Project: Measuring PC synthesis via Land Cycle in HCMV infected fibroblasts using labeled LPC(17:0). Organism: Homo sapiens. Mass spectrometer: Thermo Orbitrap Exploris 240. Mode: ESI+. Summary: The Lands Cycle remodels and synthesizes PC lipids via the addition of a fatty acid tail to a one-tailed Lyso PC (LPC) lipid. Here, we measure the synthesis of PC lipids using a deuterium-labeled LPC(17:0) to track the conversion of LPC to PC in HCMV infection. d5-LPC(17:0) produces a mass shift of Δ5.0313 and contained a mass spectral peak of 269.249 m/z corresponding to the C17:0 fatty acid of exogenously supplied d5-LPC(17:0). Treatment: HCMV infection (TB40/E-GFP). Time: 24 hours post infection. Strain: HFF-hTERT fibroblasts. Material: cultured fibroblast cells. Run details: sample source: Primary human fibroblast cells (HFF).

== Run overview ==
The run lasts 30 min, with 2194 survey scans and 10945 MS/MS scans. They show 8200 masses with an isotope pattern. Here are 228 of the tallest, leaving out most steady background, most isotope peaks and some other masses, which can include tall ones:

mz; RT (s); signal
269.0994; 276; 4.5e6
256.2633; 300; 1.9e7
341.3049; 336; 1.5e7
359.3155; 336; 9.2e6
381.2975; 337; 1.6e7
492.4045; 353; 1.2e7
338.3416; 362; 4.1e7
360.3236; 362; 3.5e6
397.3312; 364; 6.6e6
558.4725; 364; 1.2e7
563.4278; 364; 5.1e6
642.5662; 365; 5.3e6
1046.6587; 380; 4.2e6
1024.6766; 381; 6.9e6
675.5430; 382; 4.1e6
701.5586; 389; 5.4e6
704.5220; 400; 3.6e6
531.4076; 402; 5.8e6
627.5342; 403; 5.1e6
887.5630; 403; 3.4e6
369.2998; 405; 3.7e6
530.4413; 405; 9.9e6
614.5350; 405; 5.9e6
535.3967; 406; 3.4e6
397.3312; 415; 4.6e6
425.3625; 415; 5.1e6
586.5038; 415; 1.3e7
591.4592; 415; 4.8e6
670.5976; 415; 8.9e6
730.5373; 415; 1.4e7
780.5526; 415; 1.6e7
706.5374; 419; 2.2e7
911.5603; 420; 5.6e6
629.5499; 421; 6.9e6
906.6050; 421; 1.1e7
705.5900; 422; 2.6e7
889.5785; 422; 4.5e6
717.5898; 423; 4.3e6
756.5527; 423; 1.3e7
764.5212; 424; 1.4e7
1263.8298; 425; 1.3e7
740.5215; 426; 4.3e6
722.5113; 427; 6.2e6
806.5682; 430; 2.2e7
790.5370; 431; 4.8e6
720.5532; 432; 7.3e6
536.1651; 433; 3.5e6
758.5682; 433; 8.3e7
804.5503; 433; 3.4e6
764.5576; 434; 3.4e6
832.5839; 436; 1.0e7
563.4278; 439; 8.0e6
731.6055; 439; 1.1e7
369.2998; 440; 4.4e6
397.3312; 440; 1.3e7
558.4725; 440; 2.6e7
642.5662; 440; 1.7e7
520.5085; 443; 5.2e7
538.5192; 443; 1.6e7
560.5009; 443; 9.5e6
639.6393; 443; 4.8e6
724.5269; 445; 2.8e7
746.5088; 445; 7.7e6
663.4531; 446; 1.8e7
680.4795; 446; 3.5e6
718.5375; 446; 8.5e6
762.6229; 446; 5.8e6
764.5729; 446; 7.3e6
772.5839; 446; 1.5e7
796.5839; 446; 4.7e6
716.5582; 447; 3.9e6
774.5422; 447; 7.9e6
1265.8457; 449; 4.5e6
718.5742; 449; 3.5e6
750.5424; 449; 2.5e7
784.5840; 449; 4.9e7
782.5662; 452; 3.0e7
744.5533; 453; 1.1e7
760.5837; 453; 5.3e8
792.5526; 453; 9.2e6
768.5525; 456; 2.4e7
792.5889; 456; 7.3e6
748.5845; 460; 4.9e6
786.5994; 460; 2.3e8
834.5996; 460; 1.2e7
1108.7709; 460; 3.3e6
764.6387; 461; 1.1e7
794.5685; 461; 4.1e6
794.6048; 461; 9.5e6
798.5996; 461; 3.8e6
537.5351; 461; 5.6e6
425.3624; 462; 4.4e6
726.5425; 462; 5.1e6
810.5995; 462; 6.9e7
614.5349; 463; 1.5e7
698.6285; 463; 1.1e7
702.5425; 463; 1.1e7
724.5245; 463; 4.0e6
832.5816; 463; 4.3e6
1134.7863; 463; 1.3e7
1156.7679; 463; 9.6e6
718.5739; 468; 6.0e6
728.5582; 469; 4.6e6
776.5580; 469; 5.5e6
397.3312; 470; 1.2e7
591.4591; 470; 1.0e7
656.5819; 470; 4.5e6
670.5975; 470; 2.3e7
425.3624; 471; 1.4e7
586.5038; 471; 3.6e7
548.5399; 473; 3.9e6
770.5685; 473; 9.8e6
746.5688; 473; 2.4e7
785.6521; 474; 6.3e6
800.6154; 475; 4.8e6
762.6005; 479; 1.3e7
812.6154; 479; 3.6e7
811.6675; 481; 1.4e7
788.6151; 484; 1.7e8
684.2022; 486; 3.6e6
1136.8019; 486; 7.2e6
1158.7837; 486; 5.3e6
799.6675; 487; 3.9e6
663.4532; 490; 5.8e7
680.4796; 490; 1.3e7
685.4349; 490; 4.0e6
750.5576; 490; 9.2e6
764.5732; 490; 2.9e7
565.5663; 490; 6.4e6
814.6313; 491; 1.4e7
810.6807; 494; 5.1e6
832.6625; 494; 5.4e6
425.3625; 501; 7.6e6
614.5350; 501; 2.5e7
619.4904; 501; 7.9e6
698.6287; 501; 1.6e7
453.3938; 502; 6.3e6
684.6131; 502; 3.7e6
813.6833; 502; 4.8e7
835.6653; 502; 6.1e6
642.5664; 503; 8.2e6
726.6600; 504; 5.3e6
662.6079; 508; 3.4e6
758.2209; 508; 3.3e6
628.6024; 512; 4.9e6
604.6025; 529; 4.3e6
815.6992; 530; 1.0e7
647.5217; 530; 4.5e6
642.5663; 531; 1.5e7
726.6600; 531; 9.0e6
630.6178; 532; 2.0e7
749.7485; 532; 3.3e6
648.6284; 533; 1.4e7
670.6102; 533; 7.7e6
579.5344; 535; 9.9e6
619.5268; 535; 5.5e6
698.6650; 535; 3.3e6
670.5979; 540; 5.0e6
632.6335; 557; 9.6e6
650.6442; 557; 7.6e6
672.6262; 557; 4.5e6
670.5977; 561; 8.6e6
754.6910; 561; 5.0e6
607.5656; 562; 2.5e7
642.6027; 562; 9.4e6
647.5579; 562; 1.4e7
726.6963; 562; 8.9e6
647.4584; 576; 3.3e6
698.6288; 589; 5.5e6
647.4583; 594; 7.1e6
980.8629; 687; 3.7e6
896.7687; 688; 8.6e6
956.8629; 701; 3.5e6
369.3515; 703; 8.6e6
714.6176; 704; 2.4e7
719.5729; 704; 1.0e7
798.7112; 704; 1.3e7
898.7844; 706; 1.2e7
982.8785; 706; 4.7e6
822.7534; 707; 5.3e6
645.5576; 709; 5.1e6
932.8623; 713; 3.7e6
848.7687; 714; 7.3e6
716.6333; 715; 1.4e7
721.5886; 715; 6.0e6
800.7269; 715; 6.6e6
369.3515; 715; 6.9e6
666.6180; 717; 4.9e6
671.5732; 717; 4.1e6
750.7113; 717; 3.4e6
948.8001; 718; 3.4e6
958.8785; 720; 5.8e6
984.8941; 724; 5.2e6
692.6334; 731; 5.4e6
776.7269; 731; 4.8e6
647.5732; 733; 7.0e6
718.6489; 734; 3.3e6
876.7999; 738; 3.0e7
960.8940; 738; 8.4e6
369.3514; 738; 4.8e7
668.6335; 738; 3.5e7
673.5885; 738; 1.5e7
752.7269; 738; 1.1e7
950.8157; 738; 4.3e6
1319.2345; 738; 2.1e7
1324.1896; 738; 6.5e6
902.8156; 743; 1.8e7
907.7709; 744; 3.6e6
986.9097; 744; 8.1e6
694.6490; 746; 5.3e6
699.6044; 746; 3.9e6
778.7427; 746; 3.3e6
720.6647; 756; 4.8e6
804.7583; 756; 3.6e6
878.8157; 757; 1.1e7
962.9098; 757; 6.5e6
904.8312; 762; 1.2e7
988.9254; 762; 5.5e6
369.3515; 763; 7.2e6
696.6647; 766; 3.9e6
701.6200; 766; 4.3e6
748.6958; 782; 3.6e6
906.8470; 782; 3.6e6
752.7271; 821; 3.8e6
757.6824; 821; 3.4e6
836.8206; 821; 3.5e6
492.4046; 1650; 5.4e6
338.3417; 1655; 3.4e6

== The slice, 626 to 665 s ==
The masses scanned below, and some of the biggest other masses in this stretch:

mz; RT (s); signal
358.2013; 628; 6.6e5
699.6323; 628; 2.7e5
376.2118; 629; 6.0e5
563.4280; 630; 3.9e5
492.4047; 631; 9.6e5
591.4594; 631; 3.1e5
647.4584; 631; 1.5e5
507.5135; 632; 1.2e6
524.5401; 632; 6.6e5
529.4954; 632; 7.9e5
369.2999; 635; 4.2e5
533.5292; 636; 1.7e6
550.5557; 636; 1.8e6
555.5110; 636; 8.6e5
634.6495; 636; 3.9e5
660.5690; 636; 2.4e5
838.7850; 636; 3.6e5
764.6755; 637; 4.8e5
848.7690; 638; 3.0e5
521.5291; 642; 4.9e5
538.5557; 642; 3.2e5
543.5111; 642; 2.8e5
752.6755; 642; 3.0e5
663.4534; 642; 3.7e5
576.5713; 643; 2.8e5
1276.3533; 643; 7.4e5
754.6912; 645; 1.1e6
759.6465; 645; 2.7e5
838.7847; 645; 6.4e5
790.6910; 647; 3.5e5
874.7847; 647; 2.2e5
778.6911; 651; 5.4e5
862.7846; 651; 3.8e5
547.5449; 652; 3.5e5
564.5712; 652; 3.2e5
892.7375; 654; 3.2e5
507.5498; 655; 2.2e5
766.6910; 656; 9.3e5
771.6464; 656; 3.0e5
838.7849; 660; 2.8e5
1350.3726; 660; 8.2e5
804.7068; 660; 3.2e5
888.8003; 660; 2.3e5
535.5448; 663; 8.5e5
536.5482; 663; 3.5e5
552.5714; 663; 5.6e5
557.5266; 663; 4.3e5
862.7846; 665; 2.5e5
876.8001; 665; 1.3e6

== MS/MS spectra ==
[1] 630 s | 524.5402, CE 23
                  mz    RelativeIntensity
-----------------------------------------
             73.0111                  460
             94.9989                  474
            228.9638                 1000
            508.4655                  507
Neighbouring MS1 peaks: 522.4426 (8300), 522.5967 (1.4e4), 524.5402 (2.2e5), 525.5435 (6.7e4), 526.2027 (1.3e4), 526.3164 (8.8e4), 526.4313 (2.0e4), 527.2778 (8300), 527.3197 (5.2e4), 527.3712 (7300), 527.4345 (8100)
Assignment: Best ion formula, uncertain: C34H70NO2+. Another ion of the same compound would help confirm this. Some main peaks are unassigned, so the spectrum may be mixed.

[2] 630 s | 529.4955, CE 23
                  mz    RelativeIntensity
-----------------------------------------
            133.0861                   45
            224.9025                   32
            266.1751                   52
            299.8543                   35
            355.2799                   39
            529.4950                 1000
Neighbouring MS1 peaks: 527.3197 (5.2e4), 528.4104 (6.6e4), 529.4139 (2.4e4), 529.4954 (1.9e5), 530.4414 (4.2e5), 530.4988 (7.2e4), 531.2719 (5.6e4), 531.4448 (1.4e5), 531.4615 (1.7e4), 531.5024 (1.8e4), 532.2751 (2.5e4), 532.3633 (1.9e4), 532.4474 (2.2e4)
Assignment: Best ion formula, uncertain: C34H66NaO2+. Another ion of the same compound would help confirm this.

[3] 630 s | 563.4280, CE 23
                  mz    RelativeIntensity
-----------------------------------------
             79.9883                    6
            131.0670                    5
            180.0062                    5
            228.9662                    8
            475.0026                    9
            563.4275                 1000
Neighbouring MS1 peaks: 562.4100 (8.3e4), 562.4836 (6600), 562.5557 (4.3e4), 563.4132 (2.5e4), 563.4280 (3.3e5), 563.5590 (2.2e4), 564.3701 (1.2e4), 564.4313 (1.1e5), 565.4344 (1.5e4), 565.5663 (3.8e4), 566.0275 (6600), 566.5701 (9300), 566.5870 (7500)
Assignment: Composition C32H60NaO6+; not identified further. Another ion of the same compound would help confirm this.

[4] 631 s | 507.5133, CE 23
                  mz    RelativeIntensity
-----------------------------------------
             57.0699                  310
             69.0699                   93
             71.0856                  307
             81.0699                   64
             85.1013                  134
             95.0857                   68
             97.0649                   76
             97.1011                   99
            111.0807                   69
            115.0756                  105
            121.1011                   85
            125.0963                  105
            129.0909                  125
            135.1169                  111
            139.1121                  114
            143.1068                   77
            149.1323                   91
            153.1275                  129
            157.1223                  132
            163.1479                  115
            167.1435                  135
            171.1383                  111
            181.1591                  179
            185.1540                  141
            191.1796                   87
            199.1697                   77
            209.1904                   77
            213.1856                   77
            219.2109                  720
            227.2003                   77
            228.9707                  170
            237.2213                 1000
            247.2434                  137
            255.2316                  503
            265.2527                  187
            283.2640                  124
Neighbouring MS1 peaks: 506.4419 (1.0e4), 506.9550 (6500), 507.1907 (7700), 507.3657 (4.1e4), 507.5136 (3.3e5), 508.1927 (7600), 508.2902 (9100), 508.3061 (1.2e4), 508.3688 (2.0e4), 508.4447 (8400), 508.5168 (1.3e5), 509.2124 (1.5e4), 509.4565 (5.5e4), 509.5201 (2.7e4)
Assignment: Elutes with scan 2, and together they fit one molecule, C34H66O2, as [M+Na]+ there and [M+H]+ here. That would make the ion C34H67O2+.
Peaks: 57.0699 = C4H9+ | 69.0699 = C5H9+ | 71.0856 = C5H11+ | 81.0699 = C6H9+ | 85.1013 = C6H13+ | 95.0857 = C7H11+ | 97.0649 = C6H9O+ | 97.1011 = C7H13+ | 111.0807 = C7H11O+ | 115.0756 = C6H11O2+ | 121.1011 = C9H13+ | 125.0963 = C8H13O+ | 129.0909 = C7H13O2+ | 135.1169 = C10H15+ | 139.1121 = C9H15O+ | 143.1068 = C8H15O2+ | 149.1323 = C11H17+ | 153.1275 = C10H17O+ | 157.1223 = C9H17O2+ | 163.1479 = C12H19+ | 167.1435 = C11H19O+ | 171.1383 = C10H19O2+ | 181.1591 = C12H21O+ | 185.1540 = C11H21O2+ | 191.1796 = C14H23+ | 199.1697 = C12H23O2+ | 209.1904 = C14H25O+ | 213.1856 = C13H25O2+ | 219.2109 = C16H27+ | 227.2003 = C14H27O2+ | 237.2213 = C16H29O+ | 255.2316 = C16H31O2+ | 265.2527 = C18H33O+ | 283.2640 = C18H35O2+

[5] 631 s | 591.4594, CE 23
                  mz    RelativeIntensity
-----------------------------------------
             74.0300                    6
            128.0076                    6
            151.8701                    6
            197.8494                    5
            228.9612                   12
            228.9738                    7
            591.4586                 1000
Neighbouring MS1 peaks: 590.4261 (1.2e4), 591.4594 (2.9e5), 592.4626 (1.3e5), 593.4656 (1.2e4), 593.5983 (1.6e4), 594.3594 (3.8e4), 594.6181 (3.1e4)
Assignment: Best ion formula, uncertain: C34H64NaO6+. A better scan would help confirm this.

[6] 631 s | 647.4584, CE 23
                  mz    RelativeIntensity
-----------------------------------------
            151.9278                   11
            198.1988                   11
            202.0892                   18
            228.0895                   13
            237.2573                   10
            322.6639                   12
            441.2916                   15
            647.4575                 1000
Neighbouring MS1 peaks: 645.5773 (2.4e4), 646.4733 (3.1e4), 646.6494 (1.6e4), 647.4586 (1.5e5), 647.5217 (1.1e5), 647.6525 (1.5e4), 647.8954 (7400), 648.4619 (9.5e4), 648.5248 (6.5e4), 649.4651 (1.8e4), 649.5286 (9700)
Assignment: Best ion formula, uncertain: C42H64O3P+. A better scan would help confirm this.

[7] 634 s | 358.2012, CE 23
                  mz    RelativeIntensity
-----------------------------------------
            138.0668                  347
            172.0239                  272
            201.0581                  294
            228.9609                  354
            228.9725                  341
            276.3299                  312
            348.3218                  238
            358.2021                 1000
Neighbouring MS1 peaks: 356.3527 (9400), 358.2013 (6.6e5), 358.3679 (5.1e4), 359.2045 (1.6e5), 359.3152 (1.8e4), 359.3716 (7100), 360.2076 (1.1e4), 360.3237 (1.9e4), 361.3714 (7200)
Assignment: Best ion formula, uncertain: C21H28NO4+. A better scan would help confirm this.

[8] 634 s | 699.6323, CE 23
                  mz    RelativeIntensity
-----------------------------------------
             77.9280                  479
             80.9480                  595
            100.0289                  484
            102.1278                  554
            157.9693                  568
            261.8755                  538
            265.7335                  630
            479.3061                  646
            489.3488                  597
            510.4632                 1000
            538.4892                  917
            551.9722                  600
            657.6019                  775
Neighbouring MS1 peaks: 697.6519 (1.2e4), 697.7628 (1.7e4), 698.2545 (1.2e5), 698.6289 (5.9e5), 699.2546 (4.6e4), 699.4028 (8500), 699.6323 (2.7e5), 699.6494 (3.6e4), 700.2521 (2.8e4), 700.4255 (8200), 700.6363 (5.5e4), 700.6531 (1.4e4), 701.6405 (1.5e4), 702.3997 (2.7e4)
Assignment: Composition C42H84NO6+; not identified further. The selected precursor is its M+1 isotope peak.

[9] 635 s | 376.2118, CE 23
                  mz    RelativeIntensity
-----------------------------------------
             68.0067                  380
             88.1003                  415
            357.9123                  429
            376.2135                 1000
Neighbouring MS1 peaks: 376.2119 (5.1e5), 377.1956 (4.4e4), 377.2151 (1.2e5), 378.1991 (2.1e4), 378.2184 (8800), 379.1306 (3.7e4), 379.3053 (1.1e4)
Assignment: Best ion formula, uncertain: C21H30NO5+. A better scan would help confirm this. Some main peaks are unassigned, so the spectrum may be mixed.

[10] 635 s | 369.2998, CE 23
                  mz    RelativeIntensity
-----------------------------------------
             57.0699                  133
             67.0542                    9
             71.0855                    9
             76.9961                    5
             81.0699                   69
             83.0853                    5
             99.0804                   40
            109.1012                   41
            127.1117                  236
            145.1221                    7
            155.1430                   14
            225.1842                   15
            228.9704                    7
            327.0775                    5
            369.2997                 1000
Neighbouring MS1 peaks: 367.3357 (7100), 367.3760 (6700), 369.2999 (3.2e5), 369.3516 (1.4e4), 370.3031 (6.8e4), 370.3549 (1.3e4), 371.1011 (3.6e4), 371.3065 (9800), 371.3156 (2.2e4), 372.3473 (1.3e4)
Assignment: Best ion formula, uncertain: C22H41O4+.
Peaks: 57.0699 = C4H9+ | 81.0699 = C6H9+ | 99.0804 = C6H11O+ | 109.1012 = C8H13+ | 127.1117 = C8H15O+ | 155.1430 = C10H19O+ | 225.1842 = C14H25O2+ (loss of C8H16O2) | 369.2997 = C22H41O4+ precursor

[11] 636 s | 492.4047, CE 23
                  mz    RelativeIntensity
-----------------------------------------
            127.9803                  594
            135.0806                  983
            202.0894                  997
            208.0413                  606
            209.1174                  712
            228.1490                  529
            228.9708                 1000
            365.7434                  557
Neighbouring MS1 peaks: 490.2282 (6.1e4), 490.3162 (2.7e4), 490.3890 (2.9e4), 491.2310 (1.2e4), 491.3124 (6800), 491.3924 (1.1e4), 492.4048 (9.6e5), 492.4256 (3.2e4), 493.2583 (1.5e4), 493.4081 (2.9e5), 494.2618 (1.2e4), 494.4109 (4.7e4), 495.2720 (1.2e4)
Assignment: Best ion formula, uncertain: C30H54NO4+. A better scan would help confirm this. Some main peaks are unassigned, so the spectrum may be mixed.

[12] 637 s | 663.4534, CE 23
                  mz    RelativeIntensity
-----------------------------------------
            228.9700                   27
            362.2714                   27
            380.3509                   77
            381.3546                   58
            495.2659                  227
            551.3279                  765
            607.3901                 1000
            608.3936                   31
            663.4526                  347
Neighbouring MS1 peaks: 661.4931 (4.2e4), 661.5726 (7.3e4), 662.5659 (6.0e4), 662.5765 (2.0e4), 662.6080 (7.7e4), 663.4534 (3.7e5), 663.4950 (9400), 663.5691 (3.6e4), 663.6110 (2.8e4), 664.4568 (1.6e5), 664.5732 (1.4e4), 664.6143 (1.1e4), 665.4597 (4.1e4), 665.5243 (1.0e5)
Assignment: [M+H]+ of C42H63O4P, probably Tris(2,4-di-tert-butylphenyl)phosphate, CC(C)(C)c1ccc(OP(=O)(Oc2ccc(C(C)(C)C)cc2C(C)(C)C)Oc2ccc(C(C)(C)C)cc2C(C)(C)C)c(C(C)(C)C)c1. Class: Organic phosphoric acids and derivatives.
Candidates for C42H63O4P [M+H]+, with the chance of each: Tris(2,4-di-tert-butylphenyl)phosphate, CC(C)(C)c1ccc(OP(=O)(Oc2ccc(C(C)(C)C)cc2C(C)(C)C)Oc2ccc(C(C)(C)C)cc2C(C)(C)C)c(C(C)(C)C)c1 0.78 | none of these 0.22
Peaks: 495.2659 = C30H40O4P+ (loss of C12H24) | 551.3279 = C34H48O4P+ (loss of C8H16) | 607.3901 = C38H56O4P+ (loss of C4H8) | 663.4526 = C42H64O4P+ precursor

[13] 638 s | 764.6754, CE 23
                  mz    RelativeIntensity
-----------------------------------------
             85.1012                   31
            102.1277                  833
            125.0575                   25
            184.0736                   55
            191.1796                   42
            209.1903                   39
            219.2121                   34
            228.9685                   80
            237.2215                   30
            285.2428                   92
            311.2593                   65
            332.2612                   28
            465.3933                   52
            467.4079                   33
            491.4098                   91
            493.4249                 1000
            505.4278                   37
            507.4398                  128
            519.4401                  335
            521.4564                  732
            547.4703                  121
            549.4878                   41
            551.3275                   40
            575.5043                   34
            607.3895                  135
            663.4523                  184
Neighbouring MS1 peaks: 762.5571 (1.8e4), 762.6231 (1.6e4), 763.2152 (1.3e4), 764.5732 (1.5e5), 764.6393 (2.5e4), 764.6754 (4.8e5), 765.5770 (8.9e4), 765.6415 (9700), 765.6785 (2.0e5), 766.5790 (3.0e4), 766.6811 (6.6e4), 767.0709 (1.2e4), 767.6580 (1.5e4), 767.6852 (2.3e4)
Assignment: Composition C47H90NO6+; not identified further. Class: Glycerolipids.
Peaks: 191.1796 = C14H23+ | 285.2428 = C17H33O3+ | 465.3933 = C29H53O4+ | 491.4098 = C31H55O4+ | 493.4249 = C31H57O4+ | 507.4398 = C32H59O4+ | 519.4401 = C33H59O4+ | 521.4564 = C33H61O4+ | 547.4703 = C35H63O4+ | 549.4878 = C35H65O4+

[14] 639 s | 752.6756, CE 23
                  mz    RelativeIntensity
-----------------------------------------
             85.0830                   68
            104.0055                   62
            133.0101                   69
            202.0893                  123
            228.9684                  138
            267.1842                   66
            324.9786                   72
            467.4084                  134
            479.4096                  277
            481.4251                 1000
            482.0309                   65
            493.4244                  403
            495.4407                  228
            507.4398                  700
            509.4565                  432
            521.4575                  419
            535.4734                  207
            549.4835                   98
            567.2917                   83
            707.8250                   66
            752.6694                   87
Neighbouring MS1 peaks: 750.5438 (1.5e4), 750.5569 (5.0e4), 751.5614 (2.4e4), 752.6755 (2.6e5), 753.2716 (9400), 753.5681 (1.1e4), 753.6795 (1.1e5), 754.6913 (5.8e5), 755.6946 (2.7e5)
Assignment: Level 3: TG 43:1 | C46H86O6 | [M+NH4]+.
Peaks: 467.4084 = C29H55O4+ | 479.4096 = C30H55O4+ | 481.4251 = C30H57O4+ | 493.4244 = C31H57O4+ | 495.4407 = C31H59O4+ | 507.4398 = C32H59O4+ | 509.4565 = C32H61O4+ | 521.4575 = C33H61O4+ | 535.4734 = C34H63O4+ | 752.6694 = C46H90NO6+ precursor

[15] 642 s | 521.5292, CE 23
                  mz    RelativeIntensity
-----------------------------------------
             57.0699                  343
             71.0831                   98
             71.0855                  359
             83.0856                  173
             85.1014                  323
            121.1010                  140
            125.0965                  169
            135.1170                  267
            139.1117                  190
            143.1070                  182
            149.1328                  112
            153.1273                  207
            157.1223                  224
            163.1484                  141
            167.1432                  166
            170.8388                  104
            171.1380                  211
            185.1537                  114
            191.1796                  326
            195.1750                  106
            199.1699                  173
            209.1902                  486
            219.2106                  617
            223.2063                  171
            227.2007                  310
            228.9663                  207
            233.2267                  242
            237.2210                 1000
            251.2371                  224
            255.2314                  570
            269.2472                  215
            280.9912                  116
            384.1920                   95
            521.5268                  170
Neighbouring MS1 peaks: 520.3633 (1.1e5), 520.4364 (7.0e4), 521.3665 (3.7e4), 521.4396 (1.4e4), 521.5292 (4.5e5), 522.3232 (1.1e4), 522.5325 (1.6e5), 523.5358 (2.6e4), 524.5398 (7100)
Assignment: C35H69O2+ fits the precursor's mass; [M+H]+ of C35H68O2. Structure not assigned.
Peaks: 57.0699 = C4H9+ | 71.0855 = C5H11+ | 83.0856 = C6H11+ | 85.1014 = C6H13+ | 121.1010 = C9H13+ | 125.0965 = C8H13O+ | 135.1170 = C10H15+ | 139.1117 = C9H15O+ | 143.1070 = C8H15O2+ | 149.1328 = C11H17+ | 153.1273 = C10H17O+ | 157.1223 = C9H17O2+ | 163.1484 = C12H19+ | 167.1432 = C11H19O+ | 171.1380 = C10H19O2+ | 185.1537 = C11H21O2+ | 191.1796 = C14H23+ | 195.1750 = C13H23O+ | 199.1699 = C12H23O2+ | 209.1902 = C14H25O+ | 219.2106 = C16H27+ | 223.2063 = C15H27O+ | 227.2007 = C14H27O2+ | 233.2267 = C17H29+ | 237.2210 = C16H29O+ | 251.2371 = C17H31O+ | 255.2314 = C16H31O2+ | 269.2472 = C17H33O2+ | 521.5268 = C35H69O2+ precursor

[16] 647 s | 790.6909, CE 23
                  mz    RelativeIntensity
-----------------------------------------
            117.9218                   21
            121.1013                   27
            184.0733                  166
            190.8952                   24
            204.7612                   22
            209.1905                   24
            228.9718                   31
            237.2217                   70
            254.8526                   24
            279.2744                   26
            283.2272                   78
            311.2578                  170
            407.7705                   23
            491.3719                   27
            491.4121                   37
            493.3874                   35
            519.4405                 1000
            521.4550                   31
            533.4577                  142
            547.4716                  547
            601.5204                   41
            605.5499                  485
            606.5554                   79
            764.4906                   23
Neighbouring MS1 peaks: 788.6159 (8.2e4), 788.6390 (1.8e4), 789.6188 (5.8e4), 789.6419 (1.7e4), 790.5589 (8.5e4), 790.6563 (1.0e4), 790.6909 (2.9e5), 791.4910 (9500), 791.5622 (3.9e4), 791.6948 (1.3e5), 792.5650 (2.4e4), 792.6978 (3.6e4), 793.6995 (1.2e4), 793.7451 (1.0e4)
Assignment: [M+NH4]+ of TG 46:3, C49H88O6 (rule-based lipid annotation).
Peaks: 237.2217 = C16H29O+ | 283.2272 = C17H31O3+ | 311.2578 = C19H35O3+ | 519.4405 = C33H59O4+ | 533.4577 = C34H61O4+ | 547.4716 = C35H63O4+ | 601.5204 = C39H69O4+ (loss of C10H23NO2) | 605.5499 = C39H73O4+ (loss of C10H19NO2)

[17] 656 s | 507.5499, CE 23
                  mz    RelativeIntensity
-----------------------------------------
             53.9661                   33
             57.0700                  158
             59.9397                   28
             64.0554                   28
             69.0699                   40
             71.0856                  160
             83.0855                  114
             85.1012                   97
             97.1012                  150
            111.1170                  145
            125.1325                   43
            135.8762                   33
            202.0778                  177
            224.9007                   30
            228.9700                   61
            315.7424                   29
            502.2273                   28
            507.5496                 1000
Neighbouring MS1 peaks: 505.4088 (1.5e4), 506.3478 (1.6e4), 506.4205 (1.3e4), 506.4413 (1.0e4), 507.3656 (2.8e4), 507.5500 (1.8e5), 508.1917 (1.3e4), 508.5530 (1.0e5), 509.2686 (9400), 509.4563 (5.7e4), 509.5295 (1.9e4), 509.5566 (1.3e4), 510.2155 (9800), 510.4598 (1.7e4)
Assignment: Best ion formula, uncertain: C35H71O+.
Candidates for C35H70O [M+H]+, with the chance of each: 6-pentatriacontanone, CCCCCCCCCCCCCCCCCCCCCCCCCCCCCC(=O)CCCCC 0.05 | 18-pentatriacontanone, CCCCCCCCCCCCCCCCCC(=O)CCCCCCCCCCCCCCCCC 0.04 | pentatriacontan-16-one, CCCCCCCCCCCCCCCCCCCC(=O)CCCCCCCCCCCCCCC 0.04 | pentatriacontan-8-one, CCCCCCCCCCCCCCCCCCCCCCCCCCCC(=O)CCCCCCC 0.04 | none of these 0.83
Peaks: 57.0700 = C4H9+ | 69.0699 = C5H9+ | 71.0856 = C5H11+ | 83.0855 = C6H11+ | 85.1012 = C6H13+ | 97.1012 = C7H13+ | 111.1170 = C8H15+ | 125.1325 = C9H17+ | 507.5496 = C35H71O+ precursor

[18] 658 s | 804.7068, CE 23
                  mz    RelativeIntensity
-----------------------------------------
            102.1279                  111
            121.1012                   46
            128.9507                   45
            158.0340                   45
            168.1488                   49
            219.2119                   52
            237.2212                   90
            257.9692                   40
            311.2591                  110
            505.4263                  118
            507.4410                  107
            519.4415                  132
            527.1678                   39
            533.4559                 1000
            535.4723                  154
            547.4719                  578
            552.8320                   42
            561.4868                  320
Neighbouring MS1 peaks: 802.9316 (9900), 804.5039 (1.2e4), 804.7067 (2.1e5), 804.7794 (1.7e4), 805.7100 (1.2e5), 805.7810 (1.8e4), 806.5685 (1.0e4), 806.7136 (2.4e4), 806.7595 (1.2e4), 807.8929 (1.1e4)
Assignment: Composition C50H94NO6+; not identified further. Class: Glycerolipids.
Peaks: 121.1012 = C9H13+ | 237.2212 = C16H29O+ | 505.4263 = C32H57O4+ | 507.4410 = C32H59O4+ | 519.4415 = C33H59O4+ | 533.4559 = C34H61O4+ | 535.4723 = C34H63O4+ | 547.4719 = C35H63O4+ | 561.4868 = C36H65O4+

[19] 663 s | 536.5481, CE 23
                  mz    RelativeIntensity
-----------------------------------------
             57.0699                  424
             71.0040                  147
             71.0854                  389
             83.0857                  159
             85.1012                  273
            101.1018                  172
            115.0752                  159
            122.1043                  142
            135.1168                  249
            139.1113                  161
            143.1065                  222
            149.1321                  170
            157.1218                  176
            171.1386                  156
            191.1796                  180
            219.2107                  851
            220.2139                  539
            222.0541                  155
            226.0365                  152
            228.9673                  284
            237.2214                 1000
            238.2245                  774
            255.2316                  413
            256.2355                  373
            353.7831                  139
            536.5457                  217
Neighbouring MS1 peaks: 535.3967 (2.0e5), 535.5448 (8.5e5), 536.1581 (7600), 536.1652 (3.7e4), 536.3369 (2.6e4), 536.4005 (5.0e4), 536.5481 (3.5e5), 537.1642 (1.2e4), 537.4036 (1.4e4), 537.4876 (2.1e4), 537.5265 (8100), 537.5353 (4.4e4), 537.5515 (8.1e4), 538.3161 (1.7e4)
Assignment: Best ion formula, uncertain: C36H71O2+. The selected precursor is its M+1 isotope peak.

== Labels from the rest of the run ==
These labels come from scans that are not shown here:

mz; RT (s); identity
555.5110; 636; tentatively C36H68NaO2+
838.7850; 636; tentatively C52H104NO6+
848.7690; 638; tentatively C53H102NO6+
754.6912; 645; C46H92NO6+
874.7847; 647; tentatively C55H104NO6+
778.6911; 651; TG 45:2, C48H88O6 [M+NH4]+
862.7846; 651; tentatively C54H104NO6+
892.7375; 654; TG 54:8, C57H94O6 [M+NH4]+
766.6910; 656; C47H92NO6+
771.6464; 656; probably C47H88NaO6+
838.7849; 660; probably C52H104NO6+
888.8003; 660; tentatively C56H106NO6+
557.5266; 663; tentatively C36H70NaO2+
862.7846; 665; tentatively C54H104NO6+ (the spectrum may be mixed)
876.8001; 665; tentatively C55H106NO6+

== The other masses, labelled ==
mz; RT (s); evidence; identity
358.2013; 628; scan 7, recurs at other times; tentatively C21H28NO4+ (perhaps background, or a peak's tail)
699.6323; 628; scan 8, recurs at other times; perhaps an isotope peak of C42H84NO6+ (perhaps background, or a peak's tail)
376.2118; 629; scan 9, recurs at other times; tentatively C21H30NO5+ (the spectrum may be mixed) (perhaps background, or a peak's tail)
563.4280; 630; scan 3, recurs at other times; probably C32H60NaO6+ (perhaps background, or a peak's tail)
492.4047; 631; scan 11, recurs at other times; tentatively C30H54NO4+ (the spectrum may be mixed) (perhaps background, or a peak's tail)
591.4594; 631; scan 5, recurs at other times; tentatively C34H64NaO6+ (perhaps background, or a peak's tail)
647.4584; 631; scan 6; tentatively C42H64O3P+
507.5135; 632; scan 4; probably C34H66O2 [M+H]+
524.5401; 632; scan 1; tentatively C34H70NO2+ (the spectrum may be mixed)
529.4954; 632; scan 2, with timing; probably [M+Na]+ of the molecule that gives 507.5135 (C34H66O2)
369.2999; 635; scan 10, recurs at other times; tentatively C22H41O4+ (perhaps background, or a peak's tail)
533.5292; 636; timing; probably [M+H]+ of the molecule that gives 555.5110 (tentatively C36H68O2)
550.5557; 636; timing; probably [M+NH4]+ of the molecule that gives 555.5110 (tentatively C36H68O2)
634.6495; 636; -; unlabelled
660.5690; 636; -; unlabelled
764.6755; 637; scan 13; C47H90NO6+
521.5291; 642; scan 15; probably C35H68O2 [M+H]+
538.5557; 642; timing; probably [M+NH4]+ of the molecule that gives 521.5291 (C35H68O2)
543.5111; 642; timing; probably [M+Na]+ of the molecule that gives 521.5291 (C35H68O2)
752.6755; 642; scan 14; TG 43:1, C46H86O6 [M+NH4]+
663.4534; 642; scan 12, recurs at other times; likely Tris(2,4-di-tert-butylphenyl)phosphate, C42H63O4P [M+H]+, usually a lab contaminant (perhaps background, or a peak's tail)
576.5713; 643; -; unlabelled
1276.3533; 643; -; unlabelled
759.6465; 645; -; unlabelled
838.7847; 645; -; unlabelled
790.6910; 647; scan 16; TG 46:3, C49H88O6 [M+NH4]+
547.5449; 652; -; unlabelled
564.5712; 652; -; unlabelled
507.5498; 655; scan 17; tentatively C35H71O+
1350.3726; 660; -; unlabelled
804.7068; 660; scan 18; C50H94NO6+
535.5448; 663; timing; probably [M+H]+ of the molecule that gives 557.5266 (tentatively C36H70O2)
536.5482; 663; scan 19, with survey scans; probably an isotope peak of 535.5448
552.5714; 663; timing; probably [M+NH4]+ of the molecule that gives 557.5266 (tentatively C36H70O2)

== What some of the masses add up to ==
- At 632 s, 2 masses probably come from one molecule, C34H66O2: 507.5135 [M+H]+ and 529.4954 [M+Na]+.
- At 636 s, 3 masses probably come from one molecule, C36H68O2: 555.5110 [M+Na]+, 533.5292 [M+H]+ and 550.5557 [M+NH4]+.
- At 642 s, 3 masses probably come from one molecule, C35H68O2: 521.5291 [M+H]+, 543.5111 [M+Na]+ and 538.5557 [M+NH4]+.
- At 663 s, 3 masses probably come from one molecule, C36H70O2: 557.5266 [M+Na]+, 535.5448 [M+H]+ and 552.5714 [M+NH4]+.